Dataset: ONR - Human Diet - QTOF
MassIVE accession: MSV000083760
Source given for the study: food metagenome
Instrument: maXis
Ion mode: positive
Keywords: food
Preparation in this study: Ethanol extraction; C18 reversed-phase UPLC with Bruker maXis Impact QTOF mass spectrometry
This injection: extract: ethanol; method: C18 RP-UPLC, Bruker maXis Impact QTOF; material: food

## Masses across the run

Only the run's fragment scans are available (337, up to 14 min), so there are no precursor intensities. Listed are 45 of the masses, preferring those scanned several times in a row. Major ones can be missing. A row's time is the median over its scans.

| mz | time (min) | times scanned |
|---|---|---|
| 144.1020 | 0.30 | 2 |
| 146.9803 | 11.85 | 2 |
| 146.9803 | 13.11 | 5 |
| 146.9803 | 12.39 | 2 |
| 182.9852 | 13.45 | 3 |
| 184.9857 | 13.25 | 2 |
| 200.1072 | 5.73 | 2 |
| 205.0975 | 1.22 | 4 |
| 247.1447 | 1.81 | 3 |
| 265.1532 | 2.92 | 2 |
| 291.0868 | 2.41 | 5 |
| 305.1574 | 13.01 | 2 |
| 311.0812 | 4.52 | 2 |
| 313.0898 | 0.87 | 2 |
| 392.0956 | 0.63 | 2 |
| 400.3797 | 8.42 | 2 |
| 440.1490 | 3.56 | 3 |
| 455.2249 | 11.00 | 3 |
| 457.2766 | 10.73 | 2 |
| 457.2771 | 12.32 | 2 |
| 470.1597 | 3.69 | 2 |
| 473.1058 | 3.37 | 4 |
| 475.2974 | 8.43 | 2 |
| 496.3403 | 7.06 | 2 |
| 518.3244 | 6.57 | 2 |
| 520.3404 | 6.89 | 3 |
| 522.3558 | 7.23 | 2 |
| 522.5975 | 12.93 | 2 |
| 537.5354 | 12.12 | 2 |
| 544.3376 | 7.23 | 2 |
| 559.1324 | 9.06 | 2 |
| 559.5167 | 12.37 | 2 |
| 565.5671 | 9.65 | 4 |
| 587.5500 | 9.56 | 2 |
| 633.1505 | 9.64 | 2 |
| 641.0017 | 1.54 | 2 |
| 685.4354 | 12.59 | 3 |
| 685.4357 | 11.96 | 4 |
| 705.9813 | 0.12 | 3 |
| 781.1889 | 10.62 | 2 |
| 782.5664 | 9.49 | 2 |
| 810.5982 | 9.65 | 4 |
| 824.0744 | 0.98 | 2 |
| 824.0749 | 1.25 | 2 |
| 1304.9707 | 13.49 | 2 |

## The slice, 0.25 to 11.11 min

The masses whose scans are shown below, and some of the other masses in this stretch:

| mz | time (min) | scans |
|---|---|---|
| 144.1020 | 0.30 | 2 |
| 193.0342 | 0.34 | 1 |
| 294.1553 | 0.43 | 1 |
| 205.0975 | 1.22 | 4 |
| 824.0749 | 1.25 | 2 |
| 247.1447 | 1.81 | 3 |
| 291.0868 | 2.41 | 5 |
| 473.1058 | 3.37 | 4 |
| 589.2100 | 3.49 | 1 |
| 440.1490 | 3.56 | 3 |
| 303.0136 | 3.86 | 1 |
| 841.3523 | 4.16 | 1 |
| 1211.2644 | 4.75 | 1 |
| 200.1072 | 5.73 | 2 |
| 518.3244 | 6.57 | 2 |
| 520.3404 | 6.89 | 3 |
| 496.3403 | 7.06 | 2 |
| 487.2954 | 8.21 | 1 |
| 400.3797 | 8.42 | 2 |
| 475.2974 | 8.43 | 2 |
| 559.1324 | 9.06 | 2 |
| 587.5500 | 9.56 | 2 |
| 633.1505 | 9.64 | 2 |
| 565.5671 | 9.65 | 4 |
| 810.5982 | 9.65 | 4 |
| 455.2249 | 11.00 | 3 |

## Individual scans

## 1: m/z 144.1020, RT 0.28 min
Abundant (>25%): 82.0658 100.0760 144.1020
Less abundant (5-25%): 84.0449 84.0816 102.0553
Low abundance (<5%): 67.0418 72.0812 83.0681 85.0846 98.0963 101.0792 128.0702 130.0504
The ion is C7H14NO2+.
Assigned peaks: 72.0812 = C4H10N+; 82.0658 = C5H8N+; 84.0449 = C4H6NO+; 84.0816 = C5H10N+; 98.0963 = C6H12N+; 100.0760 = C5H10NO+; 102.0553 = C4H8NO2+; 144.1020 = C7H14NO2+ precursor

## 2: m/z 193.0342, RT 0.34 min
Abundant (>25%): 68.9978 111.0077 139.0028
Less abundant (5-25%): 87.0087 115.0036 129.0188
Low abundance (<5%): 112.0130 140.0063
Neutral formula C6H8O7 ([M+H]+); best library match Citric acid, SMILES O=C(O)CC(O)(CC(=O)O)C(=O)O.
Assigned peaks: 68.9978 = C3HO2+; 87.0087 = C3H3O3+; 111.0077 = C5H3O3+; 115.0036 = C4H3O4+; 129.0188 = C5H5O4+

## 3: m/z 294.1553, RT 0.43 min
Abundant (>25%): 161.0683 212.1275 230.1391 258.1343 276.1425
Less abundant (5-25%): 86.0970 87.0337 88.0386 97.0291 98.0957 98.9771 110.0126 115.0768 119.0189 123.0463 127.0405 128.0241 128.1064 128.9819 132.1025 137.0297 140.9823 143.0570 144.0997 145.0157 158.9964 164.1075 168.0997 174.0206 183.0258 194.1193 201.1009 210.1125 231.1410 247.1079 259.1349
The ion is C12H24NO7+.
Assigned peaks: 86.0970 = C5H12N+; 88.0386 = C3H6NO2+; 97.0291 = C5H5O2+; 98.0957 = C6H12N+; 128.1064 = C7H14NO+; 128.9819 = C4HO5+; 132.1025 = C6H14NO2+; 164.1075 = C10H14NO+; 210.1125 = C11H16NO3+; 230.1391 = C11H20NO4+; 258.1343 = C12H20NO5+

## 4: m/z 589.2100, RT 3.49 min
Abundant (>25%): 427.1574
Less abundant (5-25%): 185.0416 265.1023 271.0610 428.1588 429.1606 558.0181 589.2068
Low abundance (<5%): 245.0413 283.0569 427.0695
C24H38NaO15+; most likely C24H38O15 as [M+Na]+. No structure assigned.
Assigned peaks: 185.0416 = C6H10NaO5+; 265.1023 = C21H13+; 271.0610 = C15H11O5+; 427.0695 = C12H20NaO15+; 427.1574 = C18H28NaO10+; 589.2068 = C24H38NaO15+ precursor
Chance of each structure for C24H38O15 [M+Na]+: CC(=CC=CCC(C)C(O)CC(=O)O)C(=O)OCC1OC(OC2(CO)OC(CO)C(O)C2O)C(O)C(O)C1O (13%); none of these (87%)

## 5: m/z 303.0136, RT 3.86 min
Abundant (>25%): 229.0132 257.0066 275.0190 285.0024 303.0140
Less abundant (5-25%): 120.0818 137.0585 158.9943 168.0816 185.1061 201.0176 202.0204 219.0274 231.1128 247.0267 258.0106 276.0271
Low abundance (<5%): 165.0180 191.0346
Losses from the precursor: H2O to 285.0024, CO to 275.0190, C2H2O3 to 229.0132.

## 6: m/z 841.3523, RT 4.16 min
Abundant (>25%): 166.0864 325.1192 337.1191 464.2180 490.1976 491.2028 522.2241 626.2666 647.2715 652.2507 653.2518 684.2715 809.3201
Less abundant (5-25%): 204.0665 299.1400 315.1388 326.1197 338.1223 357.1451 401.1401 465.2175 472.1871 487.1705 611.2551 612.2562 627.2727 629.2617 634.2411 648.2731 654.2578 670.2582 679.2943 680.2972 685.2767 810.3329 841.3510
[M+H]+ of C41H52N4O15; a weak lead is COC(=O)C1C(=O)c2c([nH]c(Cc3[nH]c(C=O)c(C)c3CCOC3OC(CO)C(O)C(O)C3O)c2C)C1c1[nH]c(CC2NC(=O)C(C(O)CO)=C2C)c(C)c1CCC(=O)O or something close to it. Class: Tetrapyrroles and derivatives.
Assigned peaks: 166.0864 = C9H12NO2+; 204.0665 = C11H10NO3+; 299.1400 = C17H19N2O3+; 315.1388 = C22H19O2+; 325.1192 = C18H17N2O4+; 337.1191 = C19H17N2O4+; 357.1451 = C19H21N2O5+; 464.2180 = C26H30N3O5+; 472.1871 = C27H26N3O5+; 487.1705 = C24H27N2O9+; 490.1976 = C27H28N3O6+; 522.2241 = C28H32N3O7+; 612.2562 = C31H38N3O10+; 626.2666 = C24H42N4O15+•; 634.2411 = C33H36N3O10+; 652.2507 = C33H38N3O11+; 679.2943 = C32H45N3O13+•; 680.2972 = C39H42N3O8+; 810.3329 = C40H50N4O14+•; 841.3510 = C41H53N4O15+ precursor

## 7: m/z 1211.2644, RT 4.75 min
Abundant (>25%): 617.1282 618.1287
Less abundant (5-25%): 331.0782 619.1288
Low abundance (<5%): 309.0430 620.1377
The ion is C60H52NaO26+. Some main peaks are unassigned, so the spectrum may be mixed.

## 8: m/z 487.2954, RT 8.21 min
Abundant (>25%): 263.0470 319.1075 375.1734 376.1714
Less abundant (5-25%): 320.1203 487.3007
Tentatively CC(C)(C)c1cc2c(c(C(C)(C)C)c1)OP(=O)(O)Oc1c(cc(C(C)(C)C)cc1C(C)(C)C)C2 (C29H43O4P, [M+H]+).
Assigned peaks: 263.0470 = C13H12O4P+; 375.1734 = C21H28O4P+; 487.3007 = C29H44O4P+ precursor
Chance of each structure for C29H43O4P [M+H]+: CC(C)(C)c1cc2c(c(C(C)(C)C)c1)OP(=O)(O)Oc1c(cc(C(C)(C)C)cc1C(C)(C)C)C2 (58%); none of these (42%)

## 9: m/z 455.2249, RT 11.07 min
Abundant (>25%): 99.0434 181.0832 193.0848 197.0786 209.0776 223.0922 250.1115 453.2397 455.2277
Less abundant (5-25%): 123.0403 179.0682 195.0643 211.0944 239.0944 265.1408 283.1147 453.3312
Unassigned.

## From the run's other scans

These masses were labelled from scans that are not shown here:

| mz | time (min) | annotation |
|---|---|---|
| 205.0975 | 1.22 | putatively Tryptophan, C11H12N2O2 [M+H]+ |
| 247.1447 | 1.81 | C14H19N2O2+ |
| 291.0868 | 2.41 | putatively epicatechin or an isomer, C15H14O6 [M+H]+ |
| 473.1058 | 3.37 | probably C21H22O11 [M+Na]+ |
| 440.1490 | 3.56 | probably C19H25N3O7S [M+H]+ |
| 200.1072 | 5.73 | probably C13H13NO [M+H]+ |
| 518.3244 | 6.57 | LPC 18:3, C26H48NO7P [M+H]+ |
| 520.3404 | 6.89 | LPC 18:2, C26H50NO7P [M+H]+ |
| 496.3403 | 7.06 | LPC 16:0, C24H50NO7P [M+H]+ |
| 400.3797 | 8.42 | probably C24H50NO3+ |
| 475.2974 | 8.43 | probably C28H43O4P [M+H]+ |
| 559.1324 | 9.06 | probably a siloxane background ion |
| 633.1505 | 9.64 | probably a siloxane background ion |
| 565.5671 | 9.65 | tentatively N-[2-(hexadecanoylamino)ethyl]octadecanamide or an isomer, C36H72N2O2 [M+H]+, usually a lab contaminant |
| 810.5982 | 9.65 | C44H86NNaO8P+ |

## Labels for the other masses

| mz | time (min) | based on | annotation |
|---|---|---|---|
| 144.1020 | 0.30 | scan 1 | C7H14NO2+ |
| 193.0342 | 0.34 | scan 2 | putatively Citric acid, C6H8O7 [M+H]+ |
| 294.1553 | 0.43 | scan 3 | C12H24NO7+ |
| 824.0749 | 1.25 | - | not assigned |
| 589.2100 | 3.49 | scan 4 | probably C24H38O15 [M+Na]+ |
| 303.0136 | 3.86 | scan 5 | not assigned |
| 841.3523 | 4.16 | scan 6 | tentatively COC(=O)C1C(=O)c2c([nH]c(Cc3[nH]c(C=O)c(C)c3CCOC3OC(CO)C(O)C(O)C3O)c2C)C1c1[nH]c(CC2NC(=O)C(C(O)CO)=C2C)c(C)c1CCC(=O)O or an isomer, C41H52N4O15 [M+H]+ |
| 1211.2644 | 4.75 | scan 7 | probably C60H52NaO26+ (the spectrum may be mixed) |
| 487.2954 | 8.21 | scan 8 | tentatively CC(C)(C)c1cc2c(c(C(C)(C)C)c1)OP(=O)(O)Oc1c(cc(C(C)(C)C)cc1C(C)(C)C)C2, C29H43O4P [M+H]+, usually a lab contaminant |
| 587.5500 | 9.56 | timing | probably [M+Na]+ of the molecule that gives 565.5671 (tentatively N-[2-(hexadecanoylamino)ethyl]octadecanamide or an isomer), usually a lab contaminant |
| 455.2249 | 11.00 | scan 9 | not assigned |

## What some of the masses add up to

- At 9.65 min, 2 masses probably come from one molecule, tentatively N-[2-(hexadecanoylamino)ethyl]octadecanamide or an isomer (C36H72N2O2), usually a lab contaminant: 565.5671 [M+H]+ and 587.5500 [M+Na]+.